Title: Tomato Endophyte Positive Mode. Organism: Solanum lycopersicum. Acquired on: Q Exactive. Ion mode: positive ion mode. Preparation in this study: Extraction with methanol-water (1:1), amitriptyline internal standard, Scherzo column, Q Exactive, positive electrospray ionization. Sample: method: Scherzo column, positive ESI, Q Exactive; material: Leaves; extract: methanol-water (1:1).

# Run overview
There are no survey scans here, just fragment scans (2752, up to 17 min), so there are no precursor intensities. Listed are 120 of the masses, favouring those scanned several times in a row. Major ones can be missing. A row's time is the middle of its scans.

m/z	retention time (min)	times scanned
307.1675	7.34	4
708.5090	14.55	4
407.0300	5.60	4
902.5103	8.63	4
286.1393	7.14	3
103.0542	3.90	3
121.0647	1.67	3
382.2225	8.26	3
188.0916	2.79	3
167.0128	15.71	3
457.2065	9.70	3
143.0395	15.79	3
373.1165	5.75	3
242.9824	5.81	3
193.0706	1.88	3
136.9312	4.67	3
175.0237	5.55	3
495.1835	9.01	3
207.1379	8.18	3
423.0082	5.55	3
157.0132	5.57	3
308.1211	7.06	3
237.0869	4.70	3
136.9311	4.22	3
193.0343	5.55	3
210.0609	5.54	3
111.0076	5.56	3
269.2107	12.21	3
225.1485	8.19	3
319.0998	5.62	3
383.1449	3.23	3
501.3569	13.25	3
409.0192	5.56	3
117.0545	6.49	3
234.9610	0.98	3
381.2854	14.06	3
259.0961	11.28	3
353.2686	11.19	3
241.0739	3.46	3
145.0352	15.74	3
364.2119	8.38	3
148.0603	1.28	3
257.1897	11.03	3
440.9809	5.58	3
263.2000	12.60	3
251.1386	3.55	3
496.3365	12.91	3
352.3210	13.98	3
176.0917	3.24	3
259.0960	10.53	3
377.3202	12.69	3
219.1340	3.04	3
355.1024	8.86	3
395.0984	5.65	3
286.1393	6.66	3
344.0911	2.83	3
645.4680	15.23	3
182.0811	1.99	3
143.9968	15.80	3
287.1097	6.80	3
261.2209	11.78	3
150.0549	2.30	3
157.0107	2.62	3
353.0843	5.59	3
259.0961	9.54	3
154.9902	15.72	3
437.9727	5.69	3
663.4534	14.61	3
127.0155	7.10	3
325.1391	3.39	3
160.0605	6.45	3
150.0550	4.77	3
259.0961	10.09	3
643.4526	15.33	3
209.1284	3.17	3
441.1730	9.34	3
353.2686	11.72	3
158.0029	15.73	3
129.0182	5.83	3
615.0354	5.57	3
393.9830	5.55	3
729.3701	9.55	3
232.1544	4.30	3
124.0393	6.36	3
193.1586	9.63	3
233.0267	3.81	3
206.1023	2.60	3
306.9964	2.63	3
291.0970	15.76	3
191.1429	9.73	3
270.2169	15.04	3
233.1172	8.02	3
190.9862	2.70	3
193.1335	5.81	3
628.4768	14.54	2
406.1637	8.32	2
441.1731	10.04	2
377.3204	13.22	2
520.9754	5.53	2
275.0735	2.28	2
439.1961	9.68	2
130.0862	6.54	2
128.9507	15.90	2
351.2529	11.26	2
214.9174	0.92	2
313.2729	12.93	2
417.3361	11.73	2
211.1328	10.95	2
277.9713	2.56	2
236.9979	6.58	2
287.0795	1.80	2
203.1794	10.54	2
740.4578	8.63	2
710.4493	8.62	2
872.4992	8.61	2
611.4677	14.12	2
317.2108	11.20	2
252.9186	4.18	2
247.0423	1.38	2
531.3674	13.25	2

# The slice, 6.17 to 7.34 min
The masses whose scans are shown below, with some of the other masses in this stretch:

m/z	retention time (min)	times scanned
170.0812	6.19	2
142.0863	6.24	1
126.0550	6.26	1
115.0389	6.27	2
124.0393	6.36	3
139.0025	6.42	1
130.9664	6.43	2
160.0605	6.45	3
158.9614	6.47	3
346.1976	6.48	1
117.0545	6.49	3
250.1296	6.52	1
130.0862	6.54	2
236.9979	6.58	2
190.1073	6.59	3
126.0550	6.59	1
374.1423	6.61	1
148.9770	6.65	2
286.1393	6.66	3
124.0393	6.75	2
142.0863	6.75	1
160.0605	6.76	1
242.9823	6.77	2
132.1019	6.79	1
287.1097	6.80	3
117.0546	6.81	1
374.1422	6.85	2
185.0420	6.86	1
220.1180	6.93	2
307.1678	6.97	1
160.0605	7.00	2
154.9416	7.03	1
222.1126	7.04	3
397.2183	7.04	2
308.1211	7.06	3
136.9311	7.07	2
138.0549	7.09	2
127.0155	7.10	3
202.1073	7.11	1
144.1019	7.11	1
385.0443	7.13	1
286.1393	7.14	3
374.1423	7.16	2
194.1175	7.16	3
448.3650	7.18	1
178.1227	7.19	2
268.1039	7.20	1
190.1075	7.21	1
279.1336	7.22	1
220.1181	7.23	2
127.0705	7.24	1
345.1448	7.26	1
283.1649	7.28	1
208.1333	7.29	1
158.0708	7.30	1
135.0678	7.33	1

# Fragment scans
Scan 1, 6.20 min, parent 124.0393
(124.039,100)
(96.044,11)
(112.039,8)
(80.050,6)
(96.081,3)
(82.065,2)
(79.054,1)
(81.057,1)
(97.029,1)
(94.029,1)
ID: Likely formula C6H5NO2 ([M+H]+, ion C6H6NO2+).
Assigned peaks: m/z 124.039 C6H6NO2+ (precursor); m/z 97.029 C5H5O2+ (loss of HCN); m/z 96.044 C5H6NO+ (loss of CO); m/z 94.029 C5H4NO+ (loss of CH2O); m/z 80.050 C5H6N+ (loss of CO2)

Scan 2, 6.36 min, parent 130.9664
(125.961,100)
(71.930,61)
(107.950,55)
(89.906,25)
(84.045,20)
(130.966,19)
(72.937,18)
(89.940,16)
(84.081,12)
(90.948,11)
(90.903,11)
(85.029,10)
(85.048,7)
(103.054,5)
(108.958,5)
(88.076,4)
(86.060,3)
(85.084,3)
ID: Reads as inorganic or metal-containing ion.

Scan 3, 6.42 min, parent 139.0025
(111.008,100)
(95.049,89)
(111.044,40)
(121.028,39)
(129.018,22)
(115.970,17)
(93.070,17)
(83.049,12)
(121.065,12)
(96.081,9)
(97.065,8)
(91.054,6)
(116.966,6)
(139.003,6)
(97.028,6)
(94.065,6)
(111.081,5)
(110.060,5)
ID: Ion formula C6H3O4+; adduct and structure open. Some main peaks are unassigned, so the spectrum may be mixed.

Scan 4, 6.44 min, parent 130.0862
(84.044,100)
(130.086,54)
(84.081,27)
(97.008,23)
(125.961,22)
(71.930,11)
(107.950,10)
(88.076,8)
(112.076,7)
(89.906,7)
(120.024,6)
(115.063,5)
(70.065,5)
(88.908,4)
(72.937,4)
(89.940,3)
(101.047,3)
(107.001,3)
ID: Ion formula C6H12NO2+; adduct and structure open.
Assigned peaks: m/z 130.086 C6H12NO2+ (precursor); m/z 112.076 C6H10NO+ (loss of H2O); m/z 88.076 C4H10NO+ (loss of C2H2O); m/z 84.081 C5H10N+ (loss of CH2O2); m/z 84.044 C4H6NO+ (loss of C2H6O); m/z 70.065 C4H8N+ (loss of C2H4O2)

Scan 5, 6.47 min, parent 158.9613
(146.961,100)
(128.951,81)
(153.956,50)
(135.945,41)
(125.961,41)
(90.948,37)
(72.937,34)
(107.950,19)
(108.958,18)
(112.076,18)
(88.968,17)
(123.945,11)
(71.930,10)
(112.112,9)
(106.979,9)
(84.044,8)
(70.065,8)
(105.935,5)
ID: Reads as salt cluster ion.

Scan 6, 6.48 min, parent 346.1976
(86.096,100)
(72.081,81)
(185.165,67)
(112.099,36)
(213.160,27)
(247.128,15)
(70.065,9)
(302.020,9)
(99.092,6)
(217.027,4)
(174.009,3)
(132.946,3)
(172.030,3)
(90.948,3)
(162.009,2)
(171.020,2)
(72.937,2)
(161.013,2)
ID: [M+H]+ of C15H27N3O6; a weak lead is Leu-Asp-Val, CC(C)CC(N)C(=O)NC(CC(=O)O)C(=O)NC(C(=O)O)C(C)C or something close to it. Class: Polypeptides.
Assigned peaks: m/z 247.128 C10H19N2O5+ (loss of C5H9NO); m/z 213.160 C11H21N2O2+ (loss of C4H7NO4); m/z 185.165 C10H21N2O+ (loss of C5H7NO5); m/z 99.092 C5H11N2+; m/z 86.096 C5H12N+; m/z 72.081 C4H10N+; m/z 70.065 C4H8N+

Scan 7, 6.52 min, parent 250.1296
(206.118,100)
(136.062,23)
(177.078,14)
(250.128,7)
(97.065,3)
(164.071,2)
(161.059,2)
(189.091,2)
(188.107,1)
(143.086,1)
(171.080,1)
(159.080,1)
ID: Tentative composition C11H16N5O2+. A better scan would help confirm this.

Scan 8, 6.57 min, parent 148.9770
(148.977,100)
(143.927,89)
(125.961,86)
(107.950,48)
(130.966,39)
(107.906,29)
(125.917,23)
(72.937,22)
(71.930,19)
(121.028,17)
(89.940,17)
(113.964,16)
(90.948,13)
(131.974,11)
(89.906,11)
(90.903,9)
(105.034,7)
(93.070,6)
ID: Reads as inorganic or metal-containing ion.

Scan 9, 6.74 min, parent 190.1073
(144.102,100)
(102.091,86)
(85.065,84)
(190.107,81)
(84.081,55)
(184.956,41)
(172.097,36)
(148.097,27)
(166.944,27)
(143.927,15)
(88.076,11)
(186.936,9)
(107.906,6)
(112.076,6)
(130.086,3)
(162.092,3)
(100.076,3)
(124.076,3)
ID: Ion formula C8H16NO4+; adduct and structure open.
Assigned peaks: m/z 190.107 C8H16NO4+ (precursor); m/z 172.097 C8H14NO3+ (loss of H2O); m/z 148.097 C6H14NO3+ (loss of C2H2O); m/z 144.102 C7H14NO2+ (loss of CH2O2); m/z 112.076 C6H10NO+ (loss of C2H6O3); m/z 102.091 C5H12NO+ (loss of C3H4O3); m/z 88.076 C4H10NO+ (loss of C4H6O3); m/z 85.065 C5H9O+ (loss of C3H7NO3); m/z 84.081 C5H10N+ (loss of C3H6O4)

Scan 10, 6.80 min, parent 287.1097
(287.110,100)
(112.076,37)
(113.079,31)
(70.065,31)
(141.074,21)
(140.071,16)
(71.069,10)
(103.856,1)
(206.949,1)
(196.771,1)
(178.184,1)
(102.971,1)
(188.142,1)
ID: By mass alone: 140.071 C7H10NO2+, 112.076 C6H10NO+, 70.065 C4H8N+. Commonly read as 70.065 (proline immonium), though other structures fit.

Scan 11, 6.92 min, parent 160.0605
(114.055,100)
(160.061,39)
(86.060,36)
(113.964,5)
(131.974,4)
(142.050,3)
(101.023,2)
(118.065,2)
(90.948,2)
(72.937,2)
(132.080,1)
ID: Ion formula C6H10NO4+; adduct and structure open.
Assigned peaks: m/z 160.061 C6H10NO4+ (precursor); m/z 114.055 C5H8NO2+ (loss of CH2O2); m/z 86.060 C4H8NO+ (loss of C2H2O3)

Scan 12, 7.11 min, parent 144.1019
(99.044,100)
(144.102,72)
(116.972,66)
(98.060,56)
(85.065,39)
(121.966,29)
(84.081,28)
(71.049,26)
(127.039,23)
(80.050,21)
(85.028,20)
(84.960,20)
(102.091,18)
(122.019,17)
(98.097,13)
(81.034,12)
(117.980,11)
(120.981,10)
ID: Ion formula C7H14NO2+; adduct and structure open.
Assigned peaks: m/z 144.102 C7H14NO2+ (precursor); m/z 102.091 C5H12NO+ (loss of C2H2O); m/z 99.044 C5H7O2+ (loss of C2H7N); m/z 98.097 C6H12N+ (loss of CH2O2); m/z 98.060 C5H8NO+ (loss of C2H6O); m/z 85.065 C5H9O+ (loss of C2H5NO); m/z 85.028 C4H5O2+ (loss of C3H9N); m/z 84.081 C5H10N+ (loss of C2H4O2); m/z 81.034 C5H5O+; m/z 80.050 C5H6N+; m/z 71.049 C4H7O+ (loss of C3H7NO)

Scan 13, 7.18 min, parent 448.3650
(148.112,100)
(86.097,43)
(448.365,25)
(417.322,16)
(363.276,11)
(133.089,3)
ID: Precursor loses CH5N to 417.322. By mass alone: 148.112 C10H14N+, 86.097 C5H12N+. Commonly read as 86.097 (leucine or isoleucine immonium), though other structures fit.

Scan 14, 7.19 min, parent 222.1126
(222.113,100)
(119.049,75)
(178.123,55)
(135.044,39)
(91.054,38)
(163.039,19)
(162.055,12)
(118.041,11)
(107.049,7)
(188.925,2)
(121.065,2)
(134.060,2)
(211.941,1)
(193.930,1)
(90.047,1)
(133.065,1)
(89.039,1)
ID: Ion formula C12H16NO3+; adduct and structure open.
Assigned peaks: m/z 222.113 C12H16NO3+ (precursor); m/z 178.123 C11H16NO+ (loss of CO2); m/z 163.039 C9H7O3+ (loss of C3H9N); m/z 162.055 C9H8NO2+ (loss of C3H8O); m/z 135.044 C8H7O2+ (loss of C4H9NO); m/z 119.049 C8H7O+ (loss of C4H9NO2); m/z 118.041 C8H6O+•; m/z 107.049 C7H7O+ (loss of C5H9NO2); m/z 91.054 C7H7+ (loss of C5H9NO3)

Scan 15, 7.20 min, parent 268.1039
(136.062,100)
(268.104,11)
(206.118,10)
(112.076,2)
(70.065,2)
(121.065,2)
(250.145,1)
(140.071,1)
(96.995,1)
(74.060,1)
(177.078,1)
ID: Tentative composition C10H14N5O4+.
Ranked candidates for C10H13N5O4 [M+H]+: 2-(hydroxymethyl)-5-(2-imino-1H-purin-9-yl)oxolane-3,4-diol, N=c1nc2c(c[nH]1)ncn2C1OC(CO)C(O)C1O (0.11); Adenosine, Nc1ncnc2c1ncn2C1OC(CO)C(O)C1O (0.07); 2-(6-aminopurin-9-yl)-5-methoxyoxolane-3,4-diol, COC1OC(n2cnc3c(N)ncnc32)C(O)C1O (0.05); none of these (0.77)
Assigned peaks: m/z 268.104 C10H14N5O4+ (precursor); m/z 136.062 C5H6N5+ (loss of C5H8O4)

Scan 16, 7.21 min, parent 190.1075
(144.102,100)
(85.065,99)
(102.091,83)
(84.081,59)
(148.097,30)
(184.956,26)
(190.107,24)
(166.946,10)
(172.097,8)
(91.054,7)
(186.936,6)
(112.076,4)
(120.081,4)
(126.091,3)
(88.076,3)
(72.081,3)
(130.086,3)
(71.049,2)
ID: Ion formula C8H16NO4+; adduct and structure open.
Assigned peaks: m/z 190.107 C8H16NO4+ (precursor); m/z 172.097 C8H14NO3+ (loss of H2O); m/z 148.097 C6H14NO3+ (loss of C2H2O); m/z 144.102 C7H14NO2+ (loss of CH2O2); m/z 112.076 C6H10NO+ (loss of C2H6O3); m/z 102.091 C5H12NO+ (loss of C3H4O3); m/z 91.054 C7H7+; m/z 85.065 C5H9O+ (loss of C3H7NO3); m/z 84.081 C5H10N+ (loss of C3H6O4)

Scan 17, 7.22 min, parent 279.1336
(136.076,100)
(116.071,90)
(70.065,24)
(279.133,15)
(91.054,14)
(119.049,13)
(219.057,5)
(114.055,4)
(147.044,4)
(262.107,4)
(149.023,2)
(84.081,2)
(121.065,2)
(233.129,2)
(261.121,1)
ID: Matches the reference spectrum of tyrosyl-proline. Formula C14H18N2O4, ion [M+H]+, structure Oc1ccc(CC(N)C(=O)N2CCCC2C(=O)O)cc1. Compound class: Carboxylic acids and derivatives.
Assigned peaks: m/z 279.133 C14H19N2O4+ (precursor); m/z 262.107 C14H16NO4+ (loss of NH3); m/z 147.044 C9H7O2+ (loss of C5H12N2O2); m/z 136.076 C8H10NO+ tyrosine immonium; m/z 121.065 C8H9O+ (loss of C6H10N2O3); m/z 119.049 C8H7O+ (loss of C6H12N2O3); m/z 116.071 C5H10NO2+ from *N1CCCC1C(=O)O; m/z 114.055 C5H8NO2+ from *N1CCCC1C(=O)O; m/z 91.054 C7H7+ benzyl/tropylium; m/z 70.065 C4H8N+ pyrrolinium (proline/pyrrolidine immonium)

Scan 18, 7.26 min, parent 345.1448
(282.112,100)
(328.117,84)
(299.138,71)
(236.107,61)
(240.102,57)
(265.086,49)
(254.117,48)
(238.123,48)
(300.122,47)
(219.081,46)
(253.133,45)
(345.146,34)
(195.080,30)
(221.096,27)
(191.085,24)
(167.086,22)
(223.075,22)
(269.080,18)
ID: Likely formula C18H20N2O5 ([M+H]+, ion C18H21N2O5+). Class: Carboxylic acids and derivatives.
Ranked candidates for C18H20N2O5 [M+H]+: NC(Cc1cccc(-c2cc(CC(N)C(=O)O)ccc2O)c1)C(=O)O (in silico) (0.09); NC(Cc1ccccc1-c1cc(O)ccc1CC(N)C(=O)O)C(=O)O (0.04); NC(Cc1ccc(-c2cc(CC(N)C(=O)O)ccc2O)cc1)C(=O)O (in silico) (0.03); none of these (0.84)
Assigned peaks: m/z 345.146 C18H21N2O5+ (precursor); m/z 328.117 C18H18NO5+ (loss of NH3); m/z 300.122 C17H18NO4+ (loss of CH3NO); m/z 299.138 C17H19N2O3+ (loss of CH2O2); m/z 282.112 C17H16NO3+ (loss of CH5NO2); m/z 269.080 C16H13O4+ (loss of C2H8N2O); m/z 265.086 C17H13O3+; m/z 254.117 C16H16NO2+ (loss of C2H5NO3); m/z 253.133 C16H17N2O+ (loss of C2H4O4); m/z 240.102 C15H14NO2+ (loss of C3H7NO3); m/z 238.123 C16H16NO+ (loss of C2H5NO4); m/z 236.107 C16H14NO+ (loss of C2H7NO4); m/z 223.075 C15H11O2+ (loss of C3H10N2O3); m/z 221.096 C16H13O+ (loss of C2H8N2O4); m/z 219.081 C16H11O+; m/z 195.080 C14H11O+ (loss of C4H10N2O4); m/z 191.085 C15H11+ (loss of C3H10N2O5); m/z 167.086 C13H11+ (loss of C5H10N2O5)

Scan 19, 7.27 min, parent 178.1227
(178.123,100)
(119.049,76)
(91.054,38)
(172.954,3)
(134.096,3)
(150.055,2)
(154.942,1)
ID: Ion formula C11H16NO+; adduct and structure open.
Ranked candidates for C11H16NO [M]+: [(E)-2-(4-hydroxyphenyl)ethenyl]-trimethylazanium, C[N+](C)(C)C=Cc1ccc(O)cc1 (0.12); trimethyl(phenacyl)azanium, C[N+](C)(C)CC(=O)c1ccccc1 (0.10); trimethyl-(4-methylbenzoyl)azanium, Cc1ccc(C(=O)[N+](C)(C)C)cc1 (0.06); (2-formylphenyl)methyl-trimethylazanium, C[N+](C)(C)Cc1ccccc1C=O (0.05); none of these (0.67)
Assigned peaks: m/z 178.123 C11H16NO+ (precursor); m/z 119.049 C8H7O+ (loss of C3H9N); m/z 91.054 C7H7+ (loss of C4H9NO)

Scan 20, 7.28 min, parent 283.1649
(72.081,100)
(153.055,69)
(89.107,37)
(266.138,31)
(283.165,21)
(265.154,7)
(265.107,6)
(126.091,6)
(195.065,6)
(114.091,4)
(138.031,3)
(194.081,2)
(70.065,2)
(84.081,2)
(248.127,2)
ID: Likely formula C14H22N2O4 ([M+H]+, ion C14H23N2O4+). Class: Phenols.
Assigned peaks: m/z 283.165 C14H23N2O4+ (precursor); m/z 266.138 C14H20NO4+ (loss of NH3); m/z 265.154 C14H21N2O3+ (loss of H2O); m/z 195.065 C10H11O4+ (loss of C4H12N2); m/z 153.055 C8H9O3+ (loss of C6H14N2O); m/z 126.091 C7H12NO+ (loss of C7H11NO3); m/z 89.107 C4H13N2+ (loss of C10H10O4); m/z 72.081 C4H10N+

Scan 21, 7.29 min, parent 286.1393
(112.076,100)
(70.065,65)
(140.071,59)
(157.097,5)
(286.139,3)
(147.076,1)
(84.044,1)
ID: Likely formula C12H19N3O5 ([M+H]+, ion C12H20N3O5+). Class: Carboxylic acids and derivatives.
Ranked candidates for C12H19N3O5 [M+H]+: CC(=O)N1CCCC1C(=O)NC(CCC(N)=O)C(=O)O (in silico) (0.15); none of these (0.85)
Assigned peaks: m/z 286.139 C12H20N3O5+ (precursor); m/z 157.097 C7H13N2O2+ (loss of C5H7NO3); m/z 140.071 C7H10NO2+ (loss of C5H10N2O3); m/z 112.076 C6H10NO+ (loss of C6H10N2O4); m/z 70.065 C4H8N+

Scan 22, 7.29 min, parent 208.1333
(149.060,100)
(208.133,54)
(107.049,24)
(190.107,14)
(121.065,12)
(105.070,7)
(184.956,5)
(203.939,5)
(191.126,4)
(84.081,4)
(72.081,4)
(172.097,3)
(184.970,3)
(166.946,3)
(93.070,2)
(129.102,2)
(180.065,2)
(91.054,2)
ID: Ion formula C12H18NO2+; adduct and structure open.
Ranked candidates: C[N+](C)(C)Cc1ccc(CC(=O)O)cc1 as [M]+ (in silico) (0.10); Phenylalanine betaine, C[N+](C)(C)C(Cc1ccccc1)C(=O)[O-] as [M]+ (0.05); none of these (0.85)
Assigned peaks: m/z 208.133 C12H18NO2+ (precursor); m/z 149.060 C9H9O2+ (loss of C3H9N); m/z 121.065 C8H9O+ (loss of C4H9NO); m/z 107.049 C7H7O+ (loss of C5H11NO); m/z 105.070 C8H9+ (loss of C4H9NO2); m/z 84.081 C5H10N+ (loss of C7H8O2)

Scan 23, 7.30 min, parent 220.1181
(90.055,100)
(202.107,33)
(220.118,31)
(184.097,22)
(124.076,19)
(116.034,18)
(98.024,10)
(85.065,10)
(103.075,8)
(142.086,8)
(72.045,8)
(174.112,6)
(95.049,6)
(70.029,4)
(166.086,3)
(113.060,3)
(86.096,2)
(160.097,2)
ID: Putatively pantothenic acid (C9H17NO5, [M+H]+): CC(C)(CO)C(O)C(=O)NCCC(=O)O. Belongs to Organic oxygen compounds > Organooxygen compounds.
Assigned peaks: m/z 220.118 C9H18NO5+ (precursor); m/z 202.107 C9H16NO4+ (loss of H2O); m/z 184.097 C9H14NO3+ (loss of 2 H2O); m/z 174.112 C8H16NO3+ (loss of CH2O2); m/z 166.086 C9H12NO2+ (loss of 3 H2O); m/z 160.097 C7H14NO3+ from *CNC(=O)C(O)C(C)(C)CO; m/z 142.086 C7H12NO2+ (loss of C2H6O3); m/z 124.076 C7H10NO+; m/z 116.034 C4H6NO3+ from *C(=O)NCCC(=O)O; m/z 113.060 C6H9O2+ (loss of C3H9NO3); m/z 103.075 C5H11O2+ from *C(O)C(C)(C)CO; m/z 98.024 C4H4NO2+; m/z 95.049 C6H7O+; m/z 90.055 C3H8NO2+ (loss of C6H10O3); m/z 86.096 C5H12N+ (loss of C4H6O5); m/z 85.065 C5H9O+ (loss of C4H9NO4); m/z 72.045 C3H6NO+ (loss of C6H12O4); m/z 70.029 C3H4NO+ (loss of C6H14O4)

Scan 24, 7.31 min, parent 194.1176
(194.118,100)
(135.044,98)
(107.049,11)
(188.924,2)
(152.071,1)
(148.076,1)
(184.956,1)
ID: Ion formula C11H16NO2+; adduct and structure open.
Assigned peaks: m/z 194.118 C11H16NO2+ (precursor); m/z 135.044 C8H7O2+ (loss of C3H9N); m/z 107.049 C7H7O+ (loss of C4H9NO)

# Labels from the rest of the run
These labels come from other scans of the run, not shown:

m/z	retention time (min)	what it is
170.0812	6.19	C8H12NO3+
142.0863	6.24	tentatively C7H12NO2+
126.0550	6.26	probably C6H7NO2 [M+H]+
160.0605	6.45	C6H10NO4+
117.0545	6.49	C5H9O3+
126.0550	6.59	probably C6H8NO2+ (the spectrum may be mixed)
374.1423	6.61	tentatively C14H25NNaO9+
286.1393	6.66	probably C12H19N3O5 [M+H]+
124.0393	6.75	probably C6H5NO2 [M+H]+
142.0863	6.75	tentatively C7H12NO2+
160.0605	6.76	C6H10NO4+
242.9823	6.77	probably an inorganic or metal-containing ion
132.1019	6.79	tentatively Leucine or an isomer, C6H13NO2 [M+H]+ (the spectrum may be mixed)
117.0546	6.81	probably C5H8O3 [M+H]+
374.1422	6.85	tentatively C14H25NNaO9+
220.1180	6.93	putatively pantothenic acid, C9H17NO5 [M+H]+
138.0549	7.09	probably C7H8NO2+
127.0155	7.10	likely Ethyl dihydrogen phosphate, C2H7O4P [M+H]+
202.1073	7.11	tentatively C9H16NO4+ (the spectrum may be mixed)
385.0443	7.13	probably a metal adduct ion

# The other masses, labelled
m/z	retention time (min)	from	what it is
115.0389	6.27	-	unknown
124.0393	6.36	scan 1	probably C6H5NO2 [M+H]+
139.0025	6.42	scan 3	probably C6H3O4+ (the spectrum may be mixed)
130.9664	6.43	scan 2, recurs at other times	probably an inorganic or metal-containing ion (perhaps background, or a peak's tail)
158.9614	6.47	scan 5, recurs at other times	probably a salt cluster ion (perhaps background, or a peak's tail)
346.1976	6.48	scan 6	tentatively Leu-Asp-Val or an isomer, C15H27N3O6 [M+H]+
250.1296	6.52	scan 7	tentatively C11H16N5O2+
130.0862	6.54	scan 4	C6H12NO2+
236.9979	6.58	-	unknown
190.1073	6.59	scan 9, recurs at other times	C8H16NO4+ (perhaps background, or a peak's tail)
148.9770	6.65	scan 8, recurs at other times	probably an inorganic or metal-containing ion (perhaps background, or a peak's tail)
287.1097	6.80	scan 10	unknown
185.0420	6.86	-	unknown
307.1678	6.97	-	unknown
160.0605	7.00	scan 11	C6H10NO4+
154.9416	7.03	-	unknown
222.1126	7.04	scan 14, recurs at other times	C12H16NO3+ (perhaps background, or a peak's tail)
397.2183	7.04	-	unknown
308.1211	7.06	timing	probably [M+Na]+ of the molecule that gives 286.1393 (C12H19N3O5)
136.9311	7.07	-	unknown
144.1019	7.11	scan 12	C7H14NO2+
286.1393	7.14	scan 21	probably C12H19N3O5 [M+H]+
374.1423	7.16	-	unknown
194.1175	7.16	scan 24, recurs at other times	C11H16NO2+ (perhaps background, or a peak's tail)
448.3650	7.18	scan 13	unknown
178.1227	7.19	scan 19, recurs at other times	C11H16NO+ (perhaps background, or a peak's tail)
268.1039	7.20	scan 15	tentatively C10H14N5O4+
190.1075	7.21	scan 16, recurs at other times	C8H16NO4+ (perhaps background, or a peak's tail)
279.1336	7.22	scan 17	putatively tyrosyl-proline, C14H18N2O4 [M+H]+
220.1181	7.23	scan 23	putatively pantothenic acid, C9H17NO5 [M+H]+
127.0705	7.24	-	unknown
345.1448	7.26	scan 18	probably C18H20N2O5 [M+H]+
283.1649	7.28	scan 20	probably C14H22N2O4 [M+H]+
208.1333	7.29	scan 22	C12H18NO2+
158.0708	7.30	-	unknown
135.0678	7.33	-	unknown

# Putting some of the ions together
- At 7.14 min, 2 masses probably come from one molecule, C12H19N3O5: 286.1393 [M+H]+ and 308.1211 [M+Na]+.